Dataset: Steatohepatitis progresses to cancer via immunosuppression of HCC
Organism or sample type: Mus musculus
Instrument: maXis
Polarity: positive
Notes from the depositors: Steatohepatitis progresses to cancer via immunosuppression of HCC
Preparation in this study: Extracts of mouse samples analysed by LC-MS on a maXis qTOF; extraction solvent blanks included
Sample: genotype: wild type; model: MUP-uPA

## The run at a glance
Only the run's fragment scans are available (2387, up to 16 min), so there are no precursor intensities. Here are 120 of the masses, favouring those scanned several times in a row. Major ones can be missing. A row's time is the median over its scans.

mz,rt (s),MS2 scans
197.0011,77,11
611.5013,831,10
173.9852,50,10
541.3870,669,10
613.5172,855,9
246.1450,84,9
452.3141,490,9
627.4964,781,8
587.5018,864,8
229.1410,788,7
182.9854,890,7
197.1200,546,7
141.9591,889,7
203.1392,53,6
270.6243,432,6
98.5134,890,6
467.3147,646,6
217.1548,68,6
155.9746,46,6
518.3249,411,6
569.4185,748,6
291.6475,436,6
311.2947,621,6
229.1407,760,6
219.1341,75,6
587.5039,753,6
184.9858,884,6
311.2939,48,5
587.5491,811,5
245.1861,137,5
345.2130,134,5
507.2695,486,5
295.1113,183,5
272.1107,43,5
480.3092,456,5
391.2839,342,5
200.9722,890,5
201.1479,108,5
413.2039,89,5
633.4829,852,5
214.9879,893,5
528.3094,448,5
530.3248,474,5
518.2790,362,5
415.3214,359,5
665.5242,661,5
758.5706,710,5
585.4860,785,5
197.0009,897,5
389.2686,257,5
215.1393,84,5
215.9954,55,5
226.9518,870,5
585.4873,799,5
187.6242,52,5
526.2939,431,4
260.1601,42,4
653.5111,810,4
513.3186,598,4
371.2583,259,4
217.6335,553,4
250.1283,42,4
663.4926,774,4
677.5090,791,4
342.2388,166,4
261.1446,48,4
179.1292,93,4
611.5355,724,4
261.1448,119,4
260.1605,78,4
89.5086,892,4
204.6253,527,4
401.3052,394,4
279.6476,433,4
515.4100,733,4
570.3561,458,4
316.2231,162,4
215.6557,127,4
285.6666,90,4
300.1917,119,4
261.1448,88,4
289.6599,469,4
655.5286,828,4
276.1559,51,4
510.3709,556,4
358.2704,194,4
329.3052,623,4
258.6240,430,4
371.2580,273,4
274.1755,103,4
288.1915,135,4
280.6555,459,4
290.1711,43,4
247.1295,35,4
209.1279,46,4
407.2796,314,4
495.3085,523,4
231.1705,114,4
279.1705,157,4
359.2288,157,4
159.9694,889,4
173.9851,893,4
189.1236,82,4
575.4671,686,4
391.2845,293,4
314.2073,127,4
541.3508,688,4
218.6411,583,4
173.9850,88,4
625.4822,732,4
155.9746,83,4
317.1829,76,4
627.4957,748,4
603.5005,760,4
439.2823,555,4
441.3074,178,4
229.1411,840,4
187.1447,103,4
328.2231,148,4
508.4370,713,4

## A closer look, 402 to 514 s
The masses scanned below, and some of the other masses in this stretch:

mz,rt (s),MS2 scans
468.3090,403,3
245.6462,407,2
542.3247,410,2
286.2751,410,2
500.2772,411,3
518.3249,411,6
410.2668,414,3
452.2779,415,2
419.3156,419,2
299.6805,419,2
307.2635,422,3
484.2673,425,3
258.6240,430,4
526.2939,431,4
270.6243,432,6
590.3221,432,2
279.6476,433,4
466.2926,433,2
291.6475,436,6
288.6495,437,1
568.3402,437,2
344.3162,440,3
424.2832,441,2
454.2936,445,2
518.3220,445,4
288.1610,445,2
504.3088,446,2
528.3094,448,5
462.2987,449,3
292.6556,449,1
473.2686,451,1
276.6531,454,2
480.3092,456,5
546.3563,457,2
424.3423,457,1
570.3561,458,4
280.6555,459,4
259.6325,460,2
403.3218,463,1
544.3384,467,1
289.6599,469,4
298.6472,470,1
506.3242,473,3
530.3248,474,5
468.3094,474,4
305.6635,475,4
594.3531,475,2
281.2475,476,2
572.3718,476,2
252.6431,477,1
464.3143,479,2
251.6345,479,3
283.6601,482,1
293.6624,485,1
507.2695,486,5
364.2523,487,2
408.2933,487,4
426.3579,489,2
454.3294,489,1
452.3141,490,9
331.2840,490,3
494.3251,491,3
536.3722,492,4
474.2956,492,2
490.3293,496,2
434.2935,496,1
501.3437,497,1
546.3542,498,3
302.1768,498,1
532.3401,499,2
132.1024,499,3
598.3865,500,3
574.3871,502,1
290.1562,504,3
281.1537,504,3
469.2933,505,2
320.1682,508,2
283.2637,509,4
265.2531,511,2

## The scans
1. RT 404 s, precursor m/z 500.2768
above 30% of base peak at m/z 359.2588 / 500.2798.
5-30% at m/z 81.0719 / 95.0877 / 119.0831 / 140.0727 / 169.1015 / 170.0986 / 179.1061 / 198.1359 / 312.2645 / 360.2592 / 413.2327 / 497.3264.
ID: Ion formula probably C25H43NO7P+.

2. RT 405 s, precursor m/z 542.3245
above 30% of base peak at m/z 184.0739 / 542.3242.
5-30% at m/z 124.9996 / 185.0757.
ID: Composition C28H49NO7P+; not identified further. Likely class: Glycerophospholipids.
Peak assignments:
m/z 124.9996 C2H6O4P+
m/z 184.0739 C5H15NO4P+
m/z 542.3242 C28H49NO7P+ (precursor)

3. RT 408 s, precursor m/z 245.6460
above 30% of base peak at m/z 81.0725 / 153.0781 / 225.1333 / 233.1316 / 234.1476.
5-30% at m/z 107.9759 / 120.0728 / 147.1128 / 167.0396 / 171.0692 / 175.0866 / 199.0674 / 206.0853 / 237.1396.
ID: Unknown.

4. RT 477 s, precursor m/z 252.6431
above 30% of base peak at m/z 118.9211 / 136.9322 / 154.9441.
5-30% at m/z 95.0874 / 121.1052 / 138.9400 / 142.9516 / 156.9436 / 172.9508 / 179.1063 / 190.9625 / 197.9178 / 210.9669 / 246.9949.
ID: Reads as inorganic or metal-containing ion.

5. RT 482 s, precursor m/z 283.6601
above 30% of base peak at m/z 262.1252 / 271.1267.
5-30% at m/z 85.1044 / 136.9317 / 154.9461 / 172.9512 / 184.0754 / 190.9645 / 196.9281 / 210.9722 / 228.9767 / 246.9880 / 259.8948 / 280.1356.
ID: Unknown.

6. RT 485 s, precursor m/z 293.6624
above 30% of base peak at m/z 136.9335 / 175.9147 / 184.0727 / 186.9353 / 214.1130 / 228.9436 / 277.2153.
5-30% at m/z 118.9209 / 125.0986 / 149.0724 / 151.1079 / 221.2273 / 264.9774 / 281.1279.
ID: Unassigned.

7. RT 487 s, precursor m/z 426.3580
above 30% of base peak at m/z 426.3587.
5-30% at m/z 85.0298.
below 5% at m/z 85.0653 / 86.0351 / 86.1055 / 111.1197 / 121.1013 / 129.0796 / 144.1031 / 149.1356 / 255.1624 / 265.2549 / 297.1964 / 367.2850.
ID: Fragments are those of a acylcarnitine. Mass fits CAR 18:1, C25H47NO4, as [M+H]+.
Peak assignments:
m/z 85.0653 C5H9O+
m/z 121.1013 C9H13+
m/z 144.1031 C7H14NO2+
m/z 367.2850 C22H39O4+ (C3H9N lost)
m/z 426.3587 C25H48NO4+ (precursor)

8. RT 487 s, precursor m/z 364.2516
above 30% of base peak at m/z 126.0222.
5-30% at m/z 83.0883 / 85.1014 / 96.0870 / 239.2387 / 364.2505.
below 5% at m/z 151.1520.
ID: Tentatively Tau-C16:0, CCCCCCCCCCCCCCCC(=O)NCCS(=O)(=O)O or a related isomer (C18H37NO4S, [M+H]+). Likely class: Fatty Acyls. A better scan would help confirm this.
Peak assignments:
m/z 85.1014 C6H13+
m/z 126.0222 C2H8NO3S+
m/z 239.2387 C16H31O+ (C2H7NO3S lost)
m/z 364.2505 C18H38NO4S+ (precursor)
Ranked candidates for C18H37NO4S [M+H]+:
Tau-C16:0, CCCCCCCCCCCCCCCC(=O)NCCS(=O)(=O)O (38%)
none of these (62%)

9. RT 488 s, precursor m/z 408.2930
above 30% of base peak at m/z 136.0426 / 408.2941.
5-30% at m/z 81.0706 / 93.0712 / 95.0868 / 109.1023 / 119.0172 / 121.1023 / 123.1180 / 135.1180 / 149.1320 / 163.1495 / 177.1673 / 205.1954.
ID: Ion C24H42NO2S+, likely [M+H]+ of C24H41NO2S; structure open. Likely class: Prenol lipids.
Peak assignments:
m/z 81.0706 C6H9+
m/z 93.0712 C7H9+
m/z 109.1023 C8H13+
m/z 119.0172 C4H7O2S+
m/z 121.1023 C9H13+
m/z 123.1180 C9H15+
m/z 135.1180 C10H15+
m/z 136.0426 C4H10NO2S+
m/z 149.1320 C11H17+
m/z 163.1495 C12H19+
m/z 205.1954 C15H25+
m/z 408.2941 C24H42NO2S+ (precursor)
Ranked candidates for C24H41NO2S [M+H]+:
COC(=O)C(N)CSCC=C(C)CCC=C(C)CCC=C(C)CCC=C(C)C (33%)
COC(=O)C(CS)NCC=C(C)CCC=C(C)CCC=C(C)CCC=C(C)C (5%)
COC(=O)C(N)CSC(C=C(C)CCC=C(C)C)CC=C(C)CCC=C(C)C (3%)
none of these (59%)

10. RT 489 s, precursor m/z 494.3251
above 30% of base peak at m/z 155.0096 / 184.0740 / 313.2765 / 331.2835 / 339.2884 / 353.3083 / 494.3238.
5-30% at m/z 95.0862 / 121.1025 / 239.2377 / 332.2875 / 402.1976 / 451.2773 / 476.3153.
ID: Ion formula probably C24H49NO7P+.

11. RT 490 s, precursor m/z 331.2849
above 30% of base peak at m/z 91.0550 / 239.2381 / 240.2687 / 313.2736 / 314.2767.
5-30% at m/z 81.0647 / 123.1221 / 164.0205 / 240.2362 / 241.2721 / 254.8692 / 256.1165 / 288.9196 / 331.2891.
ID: Ion C19H39O4+, likely [M+H]+ of C19H38O4; structure open.

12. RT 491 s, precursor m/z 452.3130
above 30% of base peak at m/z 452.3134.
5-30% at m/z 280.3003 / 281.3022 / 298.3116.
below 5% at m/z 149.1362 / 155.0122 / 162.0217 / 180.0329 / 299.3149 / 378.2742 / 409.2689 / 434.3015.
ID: A weak lead: LPE O-17:1, C22H46NO6P, [M+H]+. A better scan would help confirm this.
Peak assignments:
m/z 280.3003 C19H38N+ (C3H9O6P lost)
m/z 298.3116 C19H40NO+ (C3H7O5P lost)
m/z 452.3134 C22H47NO6P+ (precursor)

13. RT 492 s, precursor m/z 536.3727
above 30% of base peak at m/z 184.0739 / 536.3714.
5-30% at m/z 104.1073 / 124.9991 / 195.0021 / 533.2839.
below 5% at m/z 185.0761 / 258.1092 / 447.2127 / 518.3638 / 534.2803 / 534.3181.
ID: lysophosphatidylcholine; LPC 19:1; C27H54NO7P; [M+H]+.
Peak assignments:
m/z 104.1073 C5H14NO+
m/z 184.0739 C5H15NO4P+
m/z 518.3638 C27H53NO6P+ (H2O lost)
m/z 536.3714 C27H55NO7P+ (precursor)

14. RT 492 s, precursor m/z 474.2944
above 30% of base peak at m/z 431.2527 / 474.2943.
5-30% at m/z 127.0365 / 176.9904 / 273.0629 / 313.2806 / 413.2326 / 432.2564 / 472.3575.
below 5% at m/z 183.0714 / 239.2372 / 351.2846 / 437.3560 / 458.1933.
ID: Elutes with scan 12, and together they fit one molecule, C22H46NO6P, as [M+H]+ there and [M+Na]+ here. So this ion is probably C22H46NNaO6P+.

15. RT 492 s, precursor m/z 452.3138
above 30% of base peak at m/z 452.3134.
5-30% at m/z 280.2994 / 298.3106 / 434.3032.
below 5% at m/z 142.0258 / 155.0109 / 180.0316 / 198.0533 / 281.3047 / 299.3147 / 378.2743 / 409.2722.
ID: Composition C22H47NO6P+; not identified further.

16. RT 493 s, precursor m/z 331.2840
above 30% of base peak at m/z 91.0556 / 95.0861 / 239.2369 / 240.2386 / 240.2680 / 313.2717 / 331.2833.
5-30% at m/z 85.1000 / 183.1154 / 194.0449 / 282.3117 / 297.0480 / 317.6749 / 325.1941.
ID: Ion formula probably C19H39O4+.

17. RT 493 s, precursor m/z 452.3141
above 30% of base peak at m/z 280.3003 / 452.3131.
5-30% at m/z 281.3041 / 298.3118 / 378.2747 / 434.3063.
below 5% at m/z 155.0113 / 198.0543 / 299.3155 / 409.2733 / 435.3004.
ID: A weak lead: LPE O-17:1, C22H46NO6P, [M+H]+.
Peak assignments:
m/z 155.0113 C3H8O5P+
m/z 280.3003 C19H38N+ (C3H9O6P lost)
m/z 298.3118 C19H40NO+ (C3H7O5P lost)
m/z 409.2733 C20H42O6P+ (C2H5N lost)
m/z 452.3131 C22H47NO6P+ (precursor)

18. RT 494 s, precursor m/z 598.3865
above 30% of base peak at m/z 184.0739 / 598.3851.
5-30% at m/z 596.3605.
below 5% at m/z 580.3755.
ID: Likely the lipid LPC 24:5 (C32H56NO7P, [M+H]+).
Peak assignments:
m/z 184.0739 C5H15NO4P+
m/z 598.3851 C32H57NO7P+ (precursor)

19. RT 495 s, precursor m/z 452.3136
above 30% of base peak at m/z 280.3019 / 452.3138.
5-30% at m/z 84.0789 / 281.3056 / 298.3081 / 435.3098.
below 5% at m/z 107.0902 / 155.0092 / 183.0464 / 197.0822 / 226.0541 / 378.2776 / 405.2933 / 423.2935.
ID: Ion formula probably C22H47NO6P+.

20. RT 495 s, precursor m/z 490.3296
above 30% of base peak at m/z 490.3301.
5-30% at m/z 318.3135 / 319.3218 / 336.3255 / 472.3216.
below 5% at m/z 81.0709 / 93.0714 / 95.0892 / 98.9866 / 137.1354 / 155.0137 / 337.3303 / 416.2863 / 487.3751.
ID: Ion formula probably C25H49NO6P+. A better scan would help confirm this.

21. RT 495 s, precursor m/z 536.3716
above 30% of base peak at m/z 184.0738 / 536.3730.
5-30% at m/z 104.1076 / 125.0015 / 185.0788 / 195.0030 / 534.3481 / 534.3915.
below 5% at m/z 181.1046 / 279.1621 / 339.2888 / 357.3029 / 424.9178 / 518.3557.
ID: Fragments are those of a lysophosphatidylcholine. Mass fits LPC 19:1, C27H54NO7P, as [M+H]+. The chain is known only by its carbons and double bonds.
Peak assignments:
m/z 104.1076 C5H14NO+
m/z 184.0738 C5H15NO4P+
m/z 536.3730 C27H55NO7P+ (precursor)

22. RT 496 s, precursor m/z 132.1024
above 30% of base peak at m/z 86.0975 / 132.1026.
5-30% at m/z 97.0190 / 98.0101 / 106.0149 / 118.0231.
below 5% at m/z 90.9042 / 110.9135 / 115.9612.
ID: Tentatively Leucine, CC(C)CC(N)C(=O)O or a related isomer (C6H13NO2, [M+H]+). Likely class: Carboxylic acids and derivatives.
Peak assignments:
m/z 86.0975 C5H12N+ (CH2O2 lost)
m/z 132.1026 C6H14NO2+ (precursor)

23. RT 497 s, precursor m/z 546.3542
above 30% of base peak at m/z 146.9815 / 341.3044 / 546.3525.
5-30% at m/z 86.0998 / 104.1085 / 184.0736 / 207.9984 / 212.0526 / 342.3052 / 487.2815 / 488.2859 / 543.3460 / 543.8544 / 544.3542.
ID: Ion formula probably C26H54NNaO7P+. A better scan would help confirm this.

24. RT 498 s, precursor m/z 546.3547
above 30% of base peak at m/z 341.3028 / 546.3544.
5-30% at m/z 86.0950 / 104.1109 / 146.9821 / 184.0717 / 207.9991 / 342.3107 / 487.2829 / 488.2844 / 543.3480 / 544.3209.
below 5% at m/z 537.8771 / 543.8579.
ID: Composition C26H54NNaO7P+; not identified further.

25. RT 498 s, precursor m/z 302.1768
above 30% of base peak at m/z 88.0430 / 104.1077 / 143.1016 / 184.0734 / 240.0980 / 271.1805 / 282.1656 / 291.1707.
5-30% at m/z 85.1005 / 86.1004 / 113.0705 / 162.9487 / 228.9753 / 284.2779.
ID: Low-mass fragments fit 104.1077 C5H14NO+. Possible markers: 104.1077 (choline).

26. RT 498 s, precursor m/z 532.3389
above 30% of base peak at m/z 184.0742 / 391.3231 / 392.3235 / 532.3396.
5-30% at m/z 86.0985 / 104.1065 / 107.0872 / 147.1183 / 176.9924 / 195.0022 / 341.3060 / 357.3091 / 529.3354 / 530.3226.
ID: Formula only (level 4): ion C27H51NO7P+; adduct uncertain.
Peak assignments:
m/z 104.1065 C5H14NO+
m/z 184.0742 C5H15NO4P+
m/z 341.3060 C21H41O3+ (C6H10NO4P lost)
m/z 391.3231 C25H43O3+ (C2H8NO4P lost)
m/z 532.3396 C27H51NO7P+ (precursor)

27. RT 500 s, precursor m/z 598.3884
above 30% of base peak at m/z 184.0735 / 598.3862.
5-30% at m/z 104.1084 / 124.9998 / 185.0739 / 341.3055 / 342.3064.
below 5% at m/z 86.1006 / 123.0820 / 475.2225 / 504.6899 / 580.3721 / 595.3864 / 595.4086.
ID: LPC 24:5, C32H56NO7P, [M+H]+; lysophosphatidylcholine by its class-specific fragments.
Peak assignments:
m/z 124.9998 C2H6O4P+
m/z 184.0735 C5H15NO4P+
m/z 341.3055 C21H41O3+
m/z 598.3862 C32H57NO7P+ (precursor)

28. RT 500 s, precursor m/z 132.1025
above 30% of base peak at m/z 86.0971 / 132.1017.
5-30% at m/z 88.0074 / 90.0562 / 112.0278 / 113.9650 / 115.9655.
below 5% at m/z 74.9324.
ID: Tentatively Leucine, CC(C)CC(N)C(=O)O or a related isomer (C6H13NO2, [M+H]+). Likely class: Carboxylic acids and derivatives. A better scan would help confirm this.
Peak assignments:
m/z 86.0971 C5H12N+ (CH2O2 lost)
m/z 90.0562 C3H8NO2+ (C3H6 lost)
m/z 132.1017 C6H14NO2+ (precursor)

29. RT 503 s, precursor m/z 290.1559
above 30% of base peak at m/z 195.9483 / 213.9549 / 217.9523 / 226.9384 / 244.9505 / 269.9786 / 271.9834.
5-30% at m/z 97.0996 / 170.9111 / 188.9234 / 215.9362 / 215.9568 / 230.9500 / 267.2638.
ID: Unassigned.

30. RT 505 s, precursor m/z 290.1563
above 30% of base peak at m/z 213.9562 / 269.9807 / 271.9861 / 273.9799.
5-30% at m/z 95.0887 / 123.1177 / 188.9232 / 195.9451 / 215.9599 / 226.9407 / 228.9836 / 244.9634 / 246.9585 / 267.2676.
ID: Low-mass fragments fit 123.1177 C9H15+.

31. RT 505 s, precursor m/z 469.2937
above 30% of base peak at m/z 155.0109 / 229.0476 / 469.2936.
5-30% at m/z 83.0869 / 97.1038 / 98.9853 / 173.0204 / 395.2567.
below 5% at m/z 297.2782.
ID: Likely the lipid LPG O-16:1 (C22H45O8P, [M+H]+). A better scan would help confirm this.
Peak assignments:
m/z 98.9853 H4O4P+
m/z 155.0109 C3H8O5P+
m/z 229.0476 C6H14O7P+
m/z 395.2567 C19H40O6P+ (C3H6O2 lost)

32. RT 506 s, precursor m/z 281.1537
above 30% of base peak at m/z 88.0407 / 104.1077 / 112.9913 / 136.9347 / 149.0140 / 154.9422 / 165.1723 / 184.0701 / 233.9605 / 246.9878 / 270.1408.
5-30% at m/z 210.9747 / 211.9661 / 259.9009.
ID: Low-mass fragments fit 104.1077 C5H14NO+. Possible markers: 104.1077 (choline).

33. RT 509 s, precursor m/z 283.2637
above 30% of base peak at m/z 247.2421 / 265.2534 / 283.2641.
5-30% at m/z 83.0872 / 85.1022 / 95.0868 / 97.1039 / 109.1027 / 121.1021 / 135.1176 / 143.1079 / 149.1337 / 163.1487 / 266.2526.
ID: Composition C18H35O2+; not identified further. A better scan would help confirm this.

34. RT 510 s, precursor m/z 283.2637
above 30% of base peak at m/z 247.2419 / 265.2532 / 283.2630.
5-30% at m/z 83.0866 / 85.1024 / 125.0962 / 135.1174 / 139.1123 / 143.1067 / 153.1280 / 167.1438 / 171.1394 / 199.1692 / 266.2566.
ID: Composition C18H35O2+; not identified further.
Peak assignments:
m/z 83.0866 C6H11+
m/z 85.1024 C6H13+ (C12H22O2 lost)
m/z 125.0962 C8H13O+ (C10H22O lost)
m/z 135.1174 C10H15+
m/z 139.1123 C9H15O+ (C9H20O lost)
m/z 143.1067 C8H15O2+ (C10H20 lost)
m/z 153.1280 C10H17O+ (C8H18O lost)
m/z 167.1438 C11H19O+ (C7H16O lost)
m/z 171.1394 C10H19O2+ (C8H16 lost)
m/z 199.1692 C12H23O2+ (C6H12 lost)
m/z 247.2419 C18H31+ (2 H2O lost)
m/z 265.2532 C18H33O+ (H2O lost)
m/z 283.2630 C18H35O2+ (precursor)

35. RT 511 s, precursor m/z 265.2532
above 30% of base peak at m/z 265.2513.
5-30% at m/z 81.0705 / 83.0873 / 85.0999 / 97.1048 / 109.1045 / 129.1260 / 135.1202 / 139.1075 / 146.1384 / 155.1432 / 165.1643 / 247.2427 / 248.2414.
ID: Losses from the precursor: H2O to 247.2427. Low-mass fragments fit 165.1643 C12H21+, 155.1432 C10H19O+, 81.0705 C6H9+.

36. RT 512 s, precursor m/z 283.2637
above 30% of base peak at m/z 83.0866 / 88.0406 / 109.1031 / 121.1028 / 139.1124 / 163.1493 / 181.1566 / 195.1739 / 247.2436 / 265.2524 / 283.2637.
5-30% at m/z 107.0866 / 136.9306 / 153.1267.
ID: Composition C18H35O2+; not identified further. Some main peaks are unassigned, so the spectrum may be mixed.

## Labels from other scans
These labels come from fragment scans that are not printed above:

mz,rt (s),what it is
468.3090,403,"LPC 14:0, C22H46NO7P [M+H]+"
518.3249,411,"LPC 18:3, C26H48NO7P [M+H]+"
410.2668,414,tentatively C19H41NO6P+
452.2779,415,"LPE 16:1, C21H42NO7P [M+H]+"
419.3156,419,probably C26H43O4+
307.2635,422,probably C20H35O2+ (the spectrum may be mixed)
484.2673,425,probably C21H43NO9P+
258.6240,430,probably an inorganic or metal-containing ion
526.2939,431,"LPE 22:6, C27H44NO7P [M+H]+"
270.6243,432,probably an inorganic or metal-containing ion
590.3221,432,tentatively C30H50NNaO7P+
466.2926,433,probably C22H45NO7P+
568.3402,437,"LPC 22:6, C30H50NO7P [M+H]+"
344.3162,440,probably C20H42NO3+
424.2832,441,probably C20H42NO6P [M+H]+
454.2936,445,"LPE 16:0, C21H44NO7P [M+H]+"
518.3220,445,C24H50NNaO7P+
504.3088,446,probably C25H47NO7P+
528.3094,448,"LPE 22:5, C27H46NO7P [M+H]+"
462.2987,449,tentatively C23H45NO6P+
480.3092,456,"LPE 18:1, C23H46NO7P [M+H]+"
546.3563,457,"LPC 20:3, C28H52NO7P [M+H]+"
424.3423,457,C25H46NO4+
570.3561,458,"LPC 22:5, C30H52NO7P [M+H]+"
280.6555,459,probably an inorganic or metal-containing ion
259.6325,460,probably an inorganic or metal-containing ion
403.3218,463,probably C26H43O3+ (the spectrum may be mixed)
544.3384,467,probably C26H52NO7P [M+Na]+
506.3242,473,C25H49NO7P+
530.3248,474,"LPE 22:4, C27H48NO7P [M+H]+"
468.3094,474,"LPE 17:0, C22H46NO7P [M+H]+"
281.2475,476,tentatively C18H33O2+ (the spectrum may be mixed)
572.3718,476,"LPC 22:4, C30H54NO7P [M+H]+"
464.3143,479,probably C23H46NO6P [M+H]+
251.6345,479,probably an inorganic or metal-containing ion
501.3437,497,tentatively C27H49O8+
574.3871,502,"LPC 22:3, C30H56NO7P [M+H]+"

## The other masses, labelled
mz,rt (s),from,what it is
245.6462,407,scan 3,unknown
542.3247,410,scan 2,C28H49NO7P+
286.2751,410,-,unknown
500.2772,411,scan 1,tentatively C25H43NO7P+
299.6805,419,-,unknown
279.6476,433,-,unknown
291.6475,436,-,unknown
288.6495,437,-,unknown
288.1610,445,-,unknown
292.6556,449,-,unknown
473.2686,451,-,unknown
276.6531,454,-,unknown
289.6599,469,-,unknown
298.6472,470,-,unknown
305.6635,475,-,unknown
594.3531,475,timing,probably [M+Na]+ of the molecule that gives 572.3718 (LPC 22:4)
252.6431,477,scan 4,probably an inorganic or metal-containing ion
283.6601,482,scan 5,unknown
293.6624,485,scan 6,unknown
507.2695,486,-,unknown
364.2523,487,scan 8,"tentatively Tau-C16:0 or an isomer, C18H37NO4S [M+H]+"
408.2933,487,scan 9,probably C24H41NO2S [M+H]+
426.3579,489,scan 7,"CAR 18:1, C25H47NO4 [M+H]+"
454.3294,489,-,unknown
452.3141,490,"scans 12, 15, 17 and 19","tentatively LPE O-17:1, C22H46NO6P [M+H]+"
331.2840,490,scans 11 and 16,probably C19H38O4 [M+H]+
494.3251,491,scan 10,tentatively C24H49NO7P+
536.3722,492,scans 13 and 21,"LPC 19:1, C27H54NO7P [M+H]+"
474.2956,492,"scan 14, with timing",probably [M+Na]+ of the molecule that gives 452.3141 (tentatively LPE O-17:1)
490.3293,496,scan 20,tentatively C25H49NO6P+
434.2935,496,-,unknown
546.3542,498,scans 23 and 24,tentatively C26H54NNaO7P+
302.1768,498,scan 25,unknown
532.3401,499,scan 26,C27H51NO7P+
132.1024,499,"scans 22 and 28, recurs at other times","tentatively Leucine or an isomer, C6H13NO2 [M+H]+ (perhaps background, or a peak's tail)"
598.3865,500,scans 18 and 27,"likely LPC 24:5, C32H56NO7P [M+H]+"
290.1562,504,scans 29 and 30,unknown
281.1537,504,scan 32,unknown
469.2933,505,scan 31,"likely LPG O-16:1, C22H45O8P [M+H]+"
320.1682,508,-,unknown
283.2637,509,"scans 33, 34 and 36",probably C18H35O2+
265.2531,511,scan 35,unknown

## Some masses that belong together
- At 476 s, 2 masses probably come from one molecule, LPC 22:4 (C30H54NO7P): 572.3718 [M+H]+ and 594.3531 [M+Na]+.
- At 490 s, 2 masses probably come from one molecule, tentatively LPE O-17:1 (C22H46NO6P): 452.3141 [M+H]+ and 474.2956 [M+Na]+.